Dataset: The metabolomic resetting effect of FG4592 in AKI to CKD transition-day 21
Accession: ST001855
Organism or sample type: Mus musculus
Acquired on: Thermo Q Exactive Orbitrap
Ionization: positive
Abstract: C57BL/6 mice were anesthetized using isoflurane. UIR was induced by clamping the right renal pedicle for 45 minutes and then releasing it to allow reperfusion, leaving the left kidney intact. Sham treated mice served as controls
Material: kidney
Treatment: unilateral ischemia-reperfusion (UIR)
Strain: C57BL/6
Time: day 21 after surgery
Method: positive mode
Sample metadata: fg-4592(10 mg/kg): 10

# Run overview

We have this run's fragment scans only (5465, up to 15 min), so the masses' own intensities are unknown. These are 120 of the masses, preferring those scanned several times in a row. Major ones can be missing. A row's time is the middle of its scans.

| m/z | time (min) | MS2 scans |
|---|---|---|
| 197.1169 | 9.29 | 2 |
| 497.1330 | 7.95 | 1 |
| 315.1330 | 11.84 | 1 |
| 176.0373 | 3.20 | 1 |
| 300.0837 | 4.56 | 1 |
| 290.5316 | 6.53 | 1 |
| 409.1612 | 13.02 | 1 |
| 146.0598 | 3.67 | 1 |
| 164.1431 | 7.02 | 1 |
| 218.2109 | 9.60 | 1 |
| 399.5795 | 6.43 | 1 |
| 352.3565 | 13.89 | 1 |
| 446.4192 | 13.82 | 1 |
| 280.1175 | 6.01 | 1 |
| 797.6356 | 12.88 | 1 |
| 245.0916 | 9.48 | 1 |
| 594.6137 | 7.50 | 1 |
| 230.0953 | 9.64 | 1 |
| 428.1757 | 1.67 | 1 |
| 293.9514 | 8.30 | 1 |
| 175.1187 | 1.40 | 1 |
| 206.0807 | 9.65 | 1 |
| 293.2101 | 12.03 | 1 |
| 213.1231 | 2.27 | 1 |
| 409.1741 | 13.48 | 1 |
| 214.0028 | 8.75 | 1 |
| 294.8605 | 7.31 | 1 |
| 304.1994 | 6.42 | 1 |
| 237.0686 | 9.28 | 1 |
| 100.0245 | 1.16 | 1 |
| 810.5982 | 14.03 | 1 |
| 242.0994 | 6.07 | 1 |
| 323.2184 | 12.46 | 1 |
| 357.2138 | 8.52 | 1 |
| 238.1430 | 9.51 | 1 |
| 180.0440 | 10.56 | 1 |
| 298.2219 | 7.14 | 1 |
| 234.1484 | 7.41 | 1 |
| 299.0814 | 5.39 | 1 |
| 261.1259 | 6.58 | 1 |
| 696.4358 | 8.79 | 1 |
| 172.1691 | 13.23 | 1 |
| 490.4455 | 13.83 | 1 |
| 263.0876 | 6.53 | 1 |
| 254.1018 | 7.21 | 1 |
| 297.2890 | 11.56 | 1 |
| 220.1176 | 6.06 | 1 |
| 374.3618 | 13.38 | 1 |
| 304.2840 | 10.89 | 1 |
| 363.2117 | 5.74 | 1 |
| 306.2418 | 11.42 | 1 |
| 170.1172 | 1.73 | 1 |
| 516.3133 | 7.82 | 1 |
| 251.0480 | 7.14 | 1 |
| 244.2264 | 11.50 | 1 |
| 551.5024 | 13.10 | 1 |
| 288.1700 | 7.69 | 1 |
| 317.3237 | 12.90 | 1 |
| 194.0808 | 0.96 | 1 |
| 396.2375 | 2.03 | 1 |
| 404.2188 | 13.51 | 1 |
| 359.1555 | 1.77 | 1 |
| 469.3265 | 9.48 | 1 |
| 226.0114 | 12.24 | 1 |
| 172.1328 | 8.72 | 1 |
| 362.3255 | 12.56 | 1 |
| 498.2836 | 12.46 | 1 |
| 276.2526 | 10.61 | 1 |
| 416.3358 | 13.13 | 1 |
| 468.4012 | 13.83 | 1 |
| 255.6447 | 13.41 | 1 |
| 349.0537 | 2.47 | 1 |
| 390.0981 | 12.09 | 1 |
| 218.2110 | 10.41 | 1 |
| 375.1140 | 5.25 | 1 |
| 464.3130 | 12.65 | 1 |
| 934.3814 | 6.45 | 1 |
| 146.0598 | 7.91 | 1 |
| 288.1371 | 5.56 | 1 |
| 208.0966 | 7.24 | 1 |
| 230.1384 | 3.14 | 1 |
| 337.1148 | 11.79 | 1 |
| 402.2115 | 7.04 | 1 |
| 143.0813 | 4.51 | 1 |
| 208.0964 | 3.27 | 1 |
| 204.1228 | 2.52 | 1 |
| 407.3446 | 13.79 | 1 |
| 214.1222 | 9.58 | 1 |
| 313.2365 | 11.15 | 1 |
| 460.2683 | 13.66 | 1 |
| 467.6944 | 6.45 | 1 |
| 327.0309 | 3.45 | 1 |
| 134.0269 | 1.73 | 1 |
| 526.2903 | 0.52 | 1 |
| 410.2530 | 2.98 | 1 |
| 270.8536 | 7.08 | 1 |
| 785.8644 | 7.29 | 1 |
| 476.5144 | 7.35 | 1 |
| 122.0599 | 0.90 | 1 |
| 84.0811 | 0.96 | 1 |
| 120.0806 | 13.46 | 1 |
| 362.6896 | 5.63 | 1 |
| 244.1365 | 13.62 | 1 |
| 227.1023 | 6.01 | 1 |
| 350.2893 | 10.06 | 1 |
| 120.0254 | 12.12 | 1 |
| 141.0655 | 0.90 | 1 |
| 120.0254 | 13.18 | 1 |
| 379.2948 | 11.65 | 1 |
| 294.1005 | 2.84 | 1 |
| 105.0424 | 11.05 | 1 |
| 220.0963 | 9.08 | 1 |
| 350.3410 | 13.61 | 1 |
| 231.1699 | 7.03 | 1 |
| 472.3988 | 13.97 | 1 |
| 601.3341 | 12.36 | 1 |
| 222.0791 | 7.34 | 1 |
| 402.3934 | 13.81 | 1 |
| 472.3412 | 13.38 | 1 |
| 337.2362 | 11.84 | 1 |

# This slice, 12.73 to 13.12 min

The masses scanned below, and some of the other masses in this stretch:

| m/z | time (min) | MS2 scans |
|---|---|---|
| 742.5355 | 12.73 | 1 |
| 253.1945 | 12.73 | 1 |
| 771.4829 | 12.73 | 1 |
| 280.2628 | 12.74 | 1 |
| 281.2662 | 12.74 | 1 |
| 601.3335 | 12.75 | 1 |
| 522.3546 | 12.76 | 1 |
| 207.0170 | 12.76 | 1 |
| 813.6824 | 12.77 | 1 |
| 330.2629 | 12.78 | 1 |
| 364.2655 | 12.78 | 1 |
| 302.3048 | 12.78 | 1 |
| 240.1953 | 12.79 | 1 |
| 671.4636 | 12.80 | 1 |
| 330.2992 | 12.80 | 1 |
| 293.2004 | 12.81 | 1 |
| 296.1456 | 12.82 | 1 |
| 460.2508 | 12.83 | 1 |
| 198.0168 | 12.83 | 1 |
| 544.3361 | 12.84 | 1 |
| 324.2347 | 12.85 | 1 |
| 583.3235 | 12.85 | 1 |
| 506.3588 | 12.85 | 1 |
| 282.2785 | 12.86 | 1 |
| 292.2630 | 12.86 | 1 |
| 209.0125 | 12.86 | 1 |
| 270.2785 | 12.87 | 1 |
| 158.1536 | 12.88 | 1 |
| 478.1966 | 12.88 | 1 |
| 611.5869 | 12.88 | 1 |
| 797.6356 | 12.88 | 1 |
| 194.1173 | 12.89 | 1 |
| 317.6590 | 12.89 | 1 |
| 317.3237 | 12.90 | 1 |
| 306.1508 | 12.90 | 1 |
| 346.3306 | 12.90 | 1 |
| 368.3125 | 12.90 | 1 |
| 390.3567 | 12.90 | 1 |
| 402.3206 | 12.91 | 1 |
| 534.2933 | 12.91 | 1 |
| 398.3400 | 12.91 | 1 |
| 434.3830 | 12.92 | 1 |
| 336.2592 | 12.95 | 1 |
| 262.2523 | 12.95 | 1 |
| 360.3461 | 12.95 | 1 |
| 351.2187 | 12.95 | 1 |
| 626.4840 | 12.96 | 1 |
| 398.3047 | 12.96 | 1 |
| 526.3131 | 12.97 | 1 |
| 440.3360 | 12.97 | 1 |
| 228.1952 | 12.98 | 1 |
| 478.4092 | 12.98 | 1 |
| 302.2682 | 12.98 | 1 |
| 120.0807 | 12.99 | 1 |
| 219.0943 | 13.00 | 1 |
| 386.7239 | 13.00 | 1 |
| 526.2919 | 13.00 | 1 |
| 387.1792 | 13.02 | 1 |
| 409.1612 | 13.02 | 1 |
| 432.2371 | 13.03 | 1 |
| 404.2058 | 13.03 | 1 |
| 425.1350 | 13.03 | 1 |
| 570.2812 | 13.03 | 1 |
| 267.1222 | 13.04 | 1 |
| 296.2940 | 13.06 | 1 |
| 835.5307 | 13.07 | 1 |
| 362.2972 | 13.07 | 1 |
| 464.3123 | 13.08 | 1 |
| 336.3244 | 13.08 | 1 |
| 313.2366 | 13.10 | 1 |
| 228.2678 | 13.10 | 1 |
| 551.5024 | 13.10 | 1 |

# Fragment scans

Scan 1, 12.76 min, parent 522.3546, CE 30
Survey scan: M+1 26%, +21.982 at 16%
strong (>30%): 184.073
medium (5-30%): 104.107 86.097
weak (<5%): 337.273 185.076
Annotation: Fragments are those of a lysophosphatidylcholine. Mass fits LPC 18:1, C26H52NO7P, as [M+H]+. The chain is known only by its carbons and double bonds.
Fragment ions: m/z 86.097 C5H12N+; m/z 104.107 C5H14NO+; m/z 184.073 C5H15NO4P+

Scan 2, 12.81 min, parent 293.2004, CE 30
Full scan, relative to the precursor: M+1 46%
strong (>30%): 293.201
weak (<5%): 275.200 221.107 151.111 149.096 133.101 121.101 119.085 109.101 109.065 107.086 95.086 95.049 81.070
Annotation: Ion formula C20H25N2+; adduct and structure open. A better scan would help confirm this. (p = 0.94).
Fragment ions: m/z 81.070 C6H9+; m/z 95.086 C7H11+ loss of C13H14N2; m/z 107.086 C8H11+ loss of C12H14N2; m/z 109.101 C8H13+ loss of C12H12N2; m/z 119.085 C9H11+ loss of C11H14N2; m/z 121.101 C9H13+ loss of C11H12N2; m/z 133.101 C10H13+ loss of C10H12N2; m/z 221.107 C15H13N2+ loss of C5H12; m/z 293.201 C20H25N2+ precursor

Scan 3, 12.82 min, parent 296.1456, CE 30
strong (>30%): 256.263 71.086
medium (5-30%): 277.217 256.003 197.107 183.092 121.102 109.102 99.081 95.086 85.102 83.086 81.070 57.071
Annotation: Small ions: 121.102 C9H13+, 109.102 C8H13+, 99.081 C6H11O+, 95.086 C7H11+, 85.102 C6H13+, 81.070 C6H9+, 71.086 C5H11+.

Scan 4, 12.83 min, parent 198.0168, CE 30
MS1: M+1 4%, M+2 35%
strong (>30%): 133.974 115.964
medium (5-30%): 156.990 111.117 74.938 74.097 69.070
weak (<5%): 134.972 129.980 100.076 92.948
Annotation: Unknown.

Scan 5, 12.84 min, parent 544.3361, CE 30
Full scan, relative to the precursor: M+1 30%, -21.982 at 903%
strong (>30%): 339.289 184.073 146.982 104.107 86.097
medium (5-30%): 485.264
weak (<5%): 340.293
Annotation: Comes out with scan 1, and the two masses fit one molecule, C26H52NO7P, as [M+H]+ there and [M+Na]+ here. Likely the lipid LPC 18:1 (C26H52NO7P, [M+Na]+). (p = 0.89).
Fragment ions: m/z 86.097 C5H12N+; m/z 104.107 C5H14NO+; m/z 146.982 C2H5NaO4P+; m/z 339.289 C21H39O3+; m/z 485.264 C23H43NaO7P+ loss of C3H9N

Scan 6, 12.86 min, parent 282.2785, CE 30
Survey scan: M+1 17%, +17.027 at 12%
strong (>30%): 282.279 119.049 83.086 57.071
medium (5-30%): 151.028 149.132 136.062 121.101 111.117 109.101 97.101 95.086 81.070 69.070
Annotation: Ion formula C18H36NO+; adduct and structure open. (p = 1.00).
Fragment ions: m/z 57.071 C4H9+; m/z 69.070 C5H9+; m/z 81.070 C6H9+; m/z 83.086 C6H11+ loss of C12H25NO; m/z 95.086 C7H11+ loss of C11H25NO; m/z 97.101 C7H13+ loss of C11H23NO; m/z 109.101 C8H13+ loss of C10H23NO; m/z 111.117 C8H15+ loss of C10H21NO; m/z 121.101 C9H13+; m/z 149.132 C11H17+; m/z 282.279 C18H36NO+ precursor

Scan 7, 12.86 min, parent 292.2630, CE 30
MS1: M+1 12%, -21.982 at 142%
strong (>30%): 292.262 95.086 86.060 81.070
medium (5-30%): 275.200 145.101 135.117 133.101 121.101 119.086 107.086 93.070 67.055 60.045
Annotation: Small ions: 135.117 C10H15+, 133.101 C10H13+, 121.101 C9H13+, 119.086 C9H11+, 107.086 C8H11+, 95.086 C7H11+, 93.070 C7H9+, 86.060 C4H8NO+, 81.070 C6H9+, 67.055 C5H7+.

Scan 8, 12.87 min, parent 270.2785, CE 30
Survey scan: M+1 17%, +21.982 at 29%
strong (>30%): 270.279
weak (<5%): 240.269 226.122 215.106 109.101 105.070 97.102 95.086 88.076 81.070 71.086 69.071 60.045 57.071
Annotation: Likely formula C17H35NO ([M+H]+, ion C17H36NO+). (p = 0.73).
Fragment ions: m/z 57.071 C4H9+; m/z 60.045 C2H6NO+; m/z 69.071 C5H9+; m/z 71.086 C5H11+ loss of C12H25NO; m/z 81.070 C6H9+; m/z 88.076 C4H10NO+ loss of C13H26; m/z 95.086 C7H11+; m/z 97.102 C7H13+ loss of C10H23NO; m/z 109.101 C8H13+; m/z 240.269 C16H34N+ loss of CH2O; m/z 270.279 C17H36NO+ precursor

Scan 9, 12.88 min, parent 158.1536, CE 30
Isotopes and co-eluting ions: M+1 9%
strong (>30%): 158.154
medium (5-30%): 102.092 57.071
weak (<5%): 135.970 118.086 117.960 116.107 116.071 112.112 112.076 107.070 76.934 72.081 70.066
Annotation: Likely formula C9H19NO ([M+H]+, ion C9H20NO+). (p = 0.93).
Fragment ions: m/z 57.071 C4H9+ loss of C5H11NO; m/z 70.066 C4H8N+ loss of C5H12O; m/z 72.081 C4H10N+ loss of C5H10O; m/z 102.092 C5H12NO+ loss of C4H8; m/z 112.112 C7H14N+ loss of C2H6O; m/z 158.154 C9H20NO+ precursor

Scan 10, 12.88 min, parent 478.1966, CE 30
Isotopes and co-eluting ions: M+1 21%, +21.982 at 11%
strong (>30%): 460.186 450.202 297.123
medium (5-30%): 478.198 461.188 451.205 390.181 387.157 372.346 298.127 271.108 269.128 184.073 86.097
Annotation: Ion formula C26H28N3O6+; adduct and structure open. (p = 1.00). Likely class: Tetrapyrroles and derivatives.
Fragment ions: m/z 86.097 C5H12N+; m/z 269.128 C16H17N2O2+; m/z 271.108 C15H15N2O3+; m/z 297.123 C17H17N2O3+ loss of C9H11NO3; m/z 387.157 C20H23N2O6+ loss of C6H5N; m/z 390.181 C23H24N3O3+ loss of C3H4O3; m/z 450.202 C25H28N3O5+ loss of CO; m/z 460.186 C26H26N3O5+ loss of H2O; m/z 478.198 C26H28N3O6+ precursor
Candidates for C26H27N3O6 [M+H]+, with the chance of each: C=CC1=C(C)C(=O)N=C1C=c1[nH]c(=Cc2[nH]c(C=O)c(C)c2CCC(=O)O)c(CCC(=O)O)c1C (in silico), p=0.06; C=CC1=C(C)C(C=c2[nH]c(=Cc3[nH]c(C=O)c(C)c3CCC(=O)O)c(CCC(=O)O)c2C)=NC1=O (in silico), p=0.06; other, p=0.88

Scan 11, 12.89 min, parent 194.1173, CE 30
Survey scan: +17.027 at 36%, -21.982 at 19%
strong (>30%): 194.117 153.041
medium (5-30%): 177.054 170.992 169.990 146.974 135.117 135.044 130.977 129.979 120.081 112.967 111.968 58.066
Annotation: Ion formula C11H16NO2+; adduct and structure open.

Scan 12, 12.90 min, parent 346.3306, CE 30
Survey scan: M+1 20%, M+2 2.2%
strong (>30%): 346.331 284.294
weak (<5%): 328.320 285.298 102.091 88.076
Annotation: Tentatively 2-[2-(2-hydroxyethoxy)ethyl-tetradecylamino]ethanol, CCCCCCCCCCCCCCN(CCO)CCOCCO or a related isomer (C20H43NO3, [M+H]+). (p = 0.65). Likely class: Organonitrogen compounds.
Fragment ions: m/z 88.076 C4H10NO+; m/z 284.294 C18H38NO+ loss of C2H6O2; m/z 346.331 C20H44NO3+ precursor

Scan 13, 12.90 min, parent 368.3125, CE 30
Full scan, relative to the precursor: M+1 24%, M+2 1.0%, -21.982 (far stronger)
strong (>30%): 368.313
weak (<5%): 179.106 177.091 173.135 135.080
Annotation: Comes out with scan 12, and the two masses fit one molecule, C20H43NO3, as [M+H]+ there and [M+Na]+ here. The ion is then C20H43NNaO3+.

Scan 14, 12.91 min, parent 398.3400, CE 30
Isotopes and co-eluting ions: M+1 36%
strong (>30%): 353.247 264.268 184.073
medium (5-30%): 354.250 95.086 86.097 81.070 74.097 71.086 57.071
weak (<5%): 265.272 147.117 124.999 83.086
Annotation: Small ions: 95.086 C7H11+, 86.097 C5H12N+, 81.070 C6H9+, 74.097 C4H12N+, 71.086 C5H11+, 57.071 C4H9+.

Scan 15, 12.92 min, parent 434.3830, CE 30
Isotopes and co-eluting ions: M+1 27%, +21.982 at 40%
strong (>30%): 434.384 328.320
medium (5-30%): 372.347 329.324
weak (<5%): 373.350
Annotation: Ion formula C24H52NO5+; adduct and structure open. (p = 0.96).
Fragment ions: m/z 328.320 C20H42NO2+ loss of C4H10O3; m/z 372.347 C22H46NO3+ loss of C2H6O2; m/z 434.384 C24H52NO5+ precursor

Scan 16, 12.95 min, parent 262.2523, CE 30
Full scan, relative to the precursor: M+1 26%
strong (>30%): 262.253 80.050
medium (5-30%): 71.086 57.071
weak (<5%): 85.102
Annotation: Ion formula C18H32N+; adduct and structure open. (p = 1.00). Likely class: Pyridines and derivatives.
Fragment ions: m/z 57.071 C4H9+; m/z 71.086 C5H11+ loss of C13H21N; m/z 80.050 C5H6N+ loss of C13H26; m/z 85.102 C6H13+ loss of C12H19N; m/z 262.253 C18H32N+ precursor

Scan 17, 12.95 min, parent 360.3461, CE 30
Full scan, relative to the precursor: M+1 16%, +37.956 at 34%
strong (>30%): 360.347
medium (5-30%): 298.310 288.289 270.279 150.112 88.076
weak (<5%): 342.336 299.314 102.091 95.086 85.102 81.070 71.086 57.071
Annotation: Ion formula C21H46NO3+; adduct and structure open. (p = 0.90).
Fragment ions: m/z 57.071 C4H9+; m/z 71.086 C5H11+; m/z 81.070 C6H9+; m/z 85.102 C6H13+; m/z 88.076 C4H10NO+; m/z 95.086 C7H11+; m/z 102.091 C5H12NO+; m/z 150.112 C6H16NO3+; m/z 270.279 C17H36NO+ loss of C4H10O2; m/z 288.289 C17H38NO2+ loss of C4H8O; m/z 298.310 C19H40NO+ loss of C2H6O2; m/z 342.336 C21H44NO2+ loss of H2O; m/z 360.347 C21H46NO3+ precursor
Candidates for C21H45NO3 [M+H]+, with the chance of each: CCCCCCCCCCCCCCCN(CCO)CCOCCO (in silico), p=0.14; other, p=0.86

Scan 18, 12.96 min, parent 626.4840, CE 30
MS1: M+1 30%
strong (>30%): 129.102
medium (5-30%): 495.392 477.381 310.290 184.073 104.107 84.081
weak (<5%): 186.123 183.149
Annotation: Small ions: 129.102 C6H13N2O+, 104.107 C5H14NO+, 84.081 C5H10N+.

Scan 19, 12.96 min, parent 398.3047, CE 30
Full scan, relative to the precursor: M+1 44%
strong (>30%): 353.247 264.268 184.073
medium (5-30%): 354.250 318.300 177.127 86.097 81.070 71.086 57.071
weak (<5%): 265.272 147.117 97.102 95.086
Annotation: Small ions: 86.097 C5H12N+, 81.070 C6H9+, 71.086 C5H11+.

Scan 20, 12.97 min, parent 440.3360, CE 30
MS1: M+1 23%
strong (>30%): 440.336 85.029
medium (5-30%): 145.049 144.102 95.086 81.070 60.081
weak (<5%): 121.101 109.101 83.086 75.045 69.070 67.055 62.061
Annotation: CAR 18:2;O, C25H45NO5, [M+H]+; acylcarnitine by its class-specific fragments.
Fragment ions: m/z 60.081 C3H10N+; m/z 62.061 C2H8NO+; m/z 67.055 C5H7+; m/z 69.070 C5H9+; m/z 75.045 C3H7O2+; m/z 81.070 C6H9+; m/z 85.029 C4H5O2+; m/z 95.086 C7H11+; m/z 109.101 C8H13+; m/z 121.101 C9H13+; m/z 144.102 C7H14NO2+; m/z 145.049 C6H9O4+; m/z 440.336 C25H46NO5+ precursor

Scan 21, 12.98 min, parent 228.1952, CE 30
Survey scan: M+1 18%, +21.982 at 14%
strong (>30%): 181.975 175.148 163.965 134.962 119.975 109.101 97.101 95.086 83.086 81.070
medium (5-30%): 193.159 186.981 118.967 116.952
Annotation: Ion formula C13H26NO2+; adduct and structure open. (p = 0.99).
Fragment ions: m/z 81.070 C6H9+ loss of C7H17NO2; m/z 83.086 C6H11+ loss of C7H15NO2; m/z 95.086 C7H11+ loss of C6H15NO2; m/z 97.101 C7H13+ loss of C6H13NO2; m/z 109.101 C8H13+ loss of C5H13NO2; m/z 175.148 C13H19+ loss of 2 H2O + NH3; m/z 193.159 C13H21O+ loss of H2O + NH3

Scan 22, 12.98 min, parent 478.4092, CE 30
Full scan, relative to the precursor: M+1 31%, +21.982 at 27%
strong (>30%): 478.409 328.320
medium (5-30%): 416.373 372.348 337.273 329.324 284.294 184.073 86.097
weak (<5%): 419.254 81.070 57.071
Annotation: Tentative formulas, best first: C26H56NO6+, score 0.82. Under C26H56NO6+: peaks explained: 416.373 C24H50NO4+, 372.348 C22H46NO3+, 328.320 C20H42NO2+, 284.294 C18H38NO+, 81.070 C6H9+, 57.071 C4H9+.

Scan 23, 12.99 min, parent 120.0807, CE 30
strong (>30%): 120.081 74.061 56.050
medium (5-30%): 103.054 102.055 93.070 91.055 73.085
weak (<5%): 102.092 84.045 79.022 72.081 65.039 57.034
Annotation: Ion formula C8H10N+; adduct and structure open. May be an in-source fragment. The spectrum may be mixed.

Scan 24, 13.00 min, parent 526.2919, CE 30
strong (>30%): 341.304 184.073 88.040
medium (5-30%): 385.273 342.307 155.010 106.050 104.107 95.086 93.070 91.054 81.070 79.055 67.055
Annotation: Best ion formula, uncertain: C27H45NO7P+. A better scan would help confirm this. (p = 0.74) The spectrum may be mixed.
Fragment ions: m/z 67.055 C5H7+; m/z 79.055 C6H7+; m/z 81.070 C6H9+; m/z 88.040 C3H6NO2+; m/z 91.054 C7H7+; m/z 93.070 C7H9+; m/z 95.086 C7H11+; m/z 104.107 C5H14NO+; m/z 106.050 C3H8NO3+; m/z 155.010 C3H8O5P+; m/z 184.073 C5H15NO4P+; m/z 341.304 C21H41O3+ loss of C6H4NO4P

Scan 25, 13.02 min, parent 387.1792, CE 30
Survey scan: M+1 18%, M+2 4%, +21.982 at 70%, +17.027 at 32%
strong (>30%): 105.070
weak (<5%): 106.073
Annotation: [M+H]+ of C22H26O6; best candidate, uncertain: Cc1ccc(C2OC3COC(c4ccc(C)cc4)OC3C(C(O)CO)O2)cc1. (p = 0.51).
Fragment ions: m/z 105.070 C8H9+
Candidates for C22H26O6 [M+H]+, with the chance of each: Cc1ccc(C2OC3COC(c4ccc(C)cc4)OC3C(C(O)CO)O2)cc1, p=0.51; Cc1ccc(C2OCC(C3OC(c4ccc(C)cc4)OC3C(O)CO)O2)cc1, p=0.05; Cc1ccc(C2OCC(C(O)C(O)C3COC(c4ccc(C)cc4)O3)O2)cc1, p=0.04; other, p=0.40

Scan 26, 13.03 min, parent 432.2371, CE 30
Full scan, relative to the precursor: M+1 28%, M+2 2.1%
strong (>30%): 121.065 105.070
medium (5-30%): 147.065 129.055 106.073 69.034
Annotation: Ion formula C24H34NO6+; adduct and structure open. (p = 1.00).
Fragment ions: m/z 69.034 C4H5O+; m/z 105.070 C8H9+; m/z 121.065 C8H9O+; m/z 129.055 C6H9O3+; m/z 147.065 C6H11O4+

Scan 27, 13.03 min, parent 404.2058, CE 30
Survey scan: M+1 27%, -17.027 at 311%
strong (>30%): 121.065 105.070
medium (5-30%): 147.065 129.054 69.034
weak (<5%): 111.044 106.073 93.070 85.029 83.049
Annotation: Appears at about the same time as scan 25, and the two masses fit one molecule, C22H26O6, as [M+H]+ there and [M+NH4]+ here. The ion is then C22H30NO6+.
Fragment ions: m/z 69.034 C4H5O+; m/z 105.070 C8H9+; m/z 111.044 C6H7O2+; m/z 121.065 C8H9O+; m/z 129.054 C6H9O3+; m/z 147.065 C6H11O4+
Candidates for C22H26O6 [M+NH4]+, with the chance of each: Cc1ccc(C2OC3COC(c4ccc(C)cc4)OC3C(C(O)CO)O2)cc1, p=0.47; Cc1ccc(C2OCC(C(O)C(O)C3COC(c4ccc(C)cc4)O3)O2)cc1, p=0.09; Cc1ccccc1C1OC2COC(c3ccccc3C)OC2C(C(O)CO)O1, p=0.04; Cc1ccc(C2OCC(C3OC(c4ccc(C)cc4)OC3C(O)CO)O2)cc1, p=0.03; other, p=0.37

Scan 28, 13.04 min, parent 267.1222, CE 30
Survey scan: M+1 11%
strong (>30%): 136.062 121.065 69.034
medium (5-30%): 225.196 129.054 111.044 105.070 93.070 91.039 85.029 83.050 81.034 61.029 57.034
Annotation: Ion formula C14H19O5+; adduct and structure open. (p = 1.00).
Fragment ions: m/z 57.034 C3H5O+; m/z 61.029 C2H5O2+; m/z 69.034 C4H5O+ loss of C10H14O4; m/z 81.034 C5H5O+ loss of C9H14O4; m/z 83.050 C5H7O+ loss of C9H12O4; m/z 85.029 C4H5O2+ loss of C10H14O3; m/z 91.039 C3H7O3+ loss of C11H12O2; m/z 93.070 C7H9+ loss of C7H10O5; m/z 105.070 C8H9+ loss of C6H10O5; m/z 111.044 C6H7O2+ loss of C8H12O3; m/z 121.065 C8H9O+ loss of C6H10O4; m/z 129.054 C6H9O3+ loss of C8H10O2
Candidates for C14H20O6 [M+H-H2O]+, with the chance of each: Cc1ccc(C2OC(CO)C(O)C(C(O)CO)O2)cc1, p=0.06; Cc1ccc(C2OCC(O)C(C(O)C(O)CO)O2)cc1, p=0.06; other, p=0.88

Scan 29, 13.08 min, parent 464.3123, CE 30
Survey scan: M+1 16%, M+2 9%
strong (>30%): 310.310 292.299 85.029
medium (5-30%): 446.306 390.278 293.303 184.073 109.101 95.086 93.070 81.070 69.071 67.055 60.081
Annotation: Lipid LPE O-18:2 (C23H46NO6P, [M+H]+); chains and positions are not fixed. (p = 0.92).
Fragment ions: m/z 60.081 C3H10N+; m/z 67.055 C5H7+; m/z 69.071 C5H9+; m/z 81.070 C6H9+; m/z 85.029 C4H5O2+; m/z 93.070 C7H9+; m/z 95.086 C7H11+; m/z 109.101 C8H13+; m/z 184.073 C5H15NO4P+; m/z 292.299 C20H38N+ loss of C3H9O6P; m/z 310.310 C20H40NO+ loss of C3H7O5P; m/z 390.278 C20H41NO4P+ loss of C3H6O2

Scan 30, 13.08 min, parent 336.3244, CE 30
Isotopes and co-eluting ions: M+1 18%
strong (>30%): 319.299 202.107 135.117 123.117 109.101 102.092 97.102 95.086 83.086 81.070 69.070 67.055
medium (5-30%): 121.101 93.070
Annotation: Ion formula C22H42NO+; adduct and structure open. (p = 0.95).
Fragment ions: m/z 67.055 C5H7+; m/z 69.070 C5H9+; m/z 81.070 C6H9+; m/z 83.086 C6H11+; m/z 93.070 C7H9+; m/z 95.086 C7H11+; m/z 97.102 C7H13+; m/z 102.092 C5H12NO+; m/z 109.101 C8H13+; m/z 121.101 C9H13+; m/z 123.117 C9H15+; m/z 135.117 C10H15+; m/z 319.299 C22H39O+ loss of NH3

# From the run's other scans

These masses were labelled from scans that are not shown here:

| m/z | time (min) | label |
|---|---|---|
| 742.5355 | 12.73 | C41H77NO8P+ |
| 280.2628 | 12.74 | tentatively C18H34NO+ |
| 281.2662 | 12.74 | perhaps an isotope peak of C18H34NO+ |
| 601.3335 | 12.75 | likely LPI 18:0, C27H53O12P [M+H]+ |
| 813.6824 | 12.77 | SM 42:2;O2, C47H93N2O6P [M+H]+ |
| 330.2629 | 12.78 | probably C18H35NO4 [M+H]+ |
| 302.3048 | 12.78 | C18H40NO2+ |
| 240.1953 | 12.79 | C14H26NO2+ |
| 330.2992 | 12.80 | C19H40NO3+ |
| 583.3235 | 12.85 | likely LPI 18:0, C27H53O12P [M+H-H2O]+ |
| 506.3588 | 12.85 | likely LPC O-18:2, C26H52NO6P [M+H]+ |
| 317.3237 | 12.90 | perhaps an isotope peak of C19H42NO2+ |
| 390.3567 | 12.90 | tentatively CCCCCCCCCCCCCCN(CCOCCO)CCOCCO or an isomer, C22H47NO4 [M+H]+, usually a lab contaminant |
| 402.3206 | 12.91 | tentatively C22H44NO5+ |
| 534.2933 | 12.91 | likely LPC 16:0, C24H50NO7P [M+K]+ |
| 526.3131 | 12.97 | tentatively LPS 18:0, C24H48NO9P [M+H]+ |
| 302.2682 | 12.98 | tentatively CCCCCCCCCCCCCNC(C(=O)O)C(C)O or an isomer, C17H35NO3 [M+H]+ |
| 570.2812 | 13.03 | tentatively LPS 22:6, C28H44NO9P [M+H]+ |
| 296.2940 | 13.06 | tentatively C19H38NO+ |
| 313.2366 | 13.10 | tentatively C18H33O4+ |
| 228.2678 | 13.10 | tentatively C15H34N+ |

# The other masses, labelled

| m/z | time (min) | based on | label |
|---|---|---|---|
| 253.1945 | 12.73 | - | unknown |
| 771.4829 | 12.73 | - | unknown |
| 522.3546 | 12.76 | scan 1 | LPC 18:1, C26H52NO7P [M+H]+ |
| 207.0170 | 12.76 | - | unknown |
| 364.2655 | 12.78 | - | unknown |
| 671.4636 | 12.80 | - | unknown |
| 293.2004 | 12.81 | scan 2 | probably C20H25N2+ |
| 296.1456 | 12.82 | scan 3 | unknown |
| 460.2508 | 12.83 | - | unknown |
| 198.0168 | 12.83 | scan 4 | unknown |
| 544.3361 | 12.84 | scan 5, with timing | probably [M+Na]+ of the molecule that gives 522.3546 (LPC 18:1) |
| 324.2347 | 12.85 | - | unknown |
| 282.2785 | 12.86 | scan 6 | C18H36NO+ |
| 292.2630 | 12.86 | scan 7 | unknown |
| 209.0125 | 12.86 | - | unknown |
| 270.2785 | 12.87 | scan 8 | probably C17H35NO [M+H]+ |
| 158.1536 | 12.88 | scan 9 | probably C9H19NO [M+H]+ |
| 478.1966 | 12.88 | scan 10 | C26H28N3O6+ |
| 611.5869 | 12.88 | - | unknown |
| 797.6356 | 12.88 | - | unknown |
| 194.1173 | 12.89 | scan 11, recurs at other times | probably C11H16NO2+ (perhaps background, or a peak's tail) |
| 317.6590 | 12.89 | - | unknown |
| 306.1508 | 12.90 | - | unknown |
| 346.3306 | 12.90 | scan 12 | tentatively 2-[2-(2-hydroxyethoxy)ethyl-tetradecylamino]ethanol or an isomer, C20H43NO3 [M+H]+, usually a lab contaminant |
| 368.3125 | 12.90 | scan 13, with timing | probably [M+Na]+ of the molecule that gives 346.3306 (C20H43NO3), usually a lab contaminant |
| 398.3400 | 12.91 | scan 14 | unknown |
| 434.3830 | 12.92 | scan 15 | C24H52NO5+ |
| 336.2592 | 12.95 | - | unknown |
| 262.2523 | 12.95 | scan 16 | C18H32N+ |
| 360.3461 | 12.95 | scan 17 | C21H46NO3+ |
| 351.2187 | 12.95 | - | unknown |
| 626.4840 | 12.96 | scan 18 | unknown |
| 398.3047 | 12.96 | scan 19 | unknown |
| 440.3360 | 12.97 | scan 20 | CAR 18:2;O, C25H45NO5 [M+H]+ |
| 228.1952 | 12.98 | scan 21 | C13H26NO2+ |
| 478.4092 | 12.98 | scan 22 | unknown |
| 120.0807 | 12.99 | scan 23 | probably C8H10N+ (the spectrum may be mixed) |
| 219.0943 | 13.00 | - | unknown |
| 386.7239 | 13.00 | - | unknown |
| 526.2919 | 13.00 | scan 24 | tentatively C27H45NO7P+ (the spectrum may be mixed) |
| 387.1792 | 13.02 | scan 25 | tentatively Cc1ccc(C2OC3COC(c4ccc(C)cc4)OC3C(C(O)CO)O2)cc1, C22H26O6 [M+H]+ |
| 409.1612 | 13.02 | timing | probably [M+Na]+ of the molecule that gives 387.1792 (C22H26O6) |
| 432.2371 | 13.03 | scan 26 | C24H34NO6+ |
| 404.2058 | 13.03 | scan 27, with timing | probably [M+NH4]+ of the molecule that gives 387.1792 (C22H26O6) |
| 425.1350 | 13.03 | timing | probably [M+K]+ of the molecule that gives 387.1792 (C22H26O6) |
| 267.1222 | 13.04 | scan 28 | C14H19O5+ |
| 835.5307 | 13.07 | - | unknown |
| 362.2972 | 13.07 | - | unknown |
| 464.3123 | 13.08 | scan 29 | LPE O-18:2, C23H46NO6P [M+H]+ |
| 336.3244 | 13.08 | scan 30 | C22H42NO+ |
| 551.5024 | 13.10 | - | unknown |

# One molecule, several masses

- At 12.76 min, 2 masses probably come from one molecule, LPC 18:1 (C26H52NO7P): 522.3546 [M+H]+ and 544.3361 [M+Na]+.
- At 12.90 min, 2 masses probably come from one molecule, tentatively 2-[2-(2-hydroxyethoxy)ethyl-tetradecylamino]ethanol or an isomer (C20H43NO3), usually a lab contaminant: 346.3306 [M+H]+ and 368.3125 [M+Na]+.
- At 13.02 min, 4 masses probably come from one molecule, tentatively Cc1ccc(C2OC3COC(c4ccc(C)cc4)OC3C(C(O)CO)O2)cc1 (C22H26O6): 387.1792 [M+H]+, 409.1612 [M+Na]+, 404.2058 [M+NH4]+ and 425.1350 [M+K]+.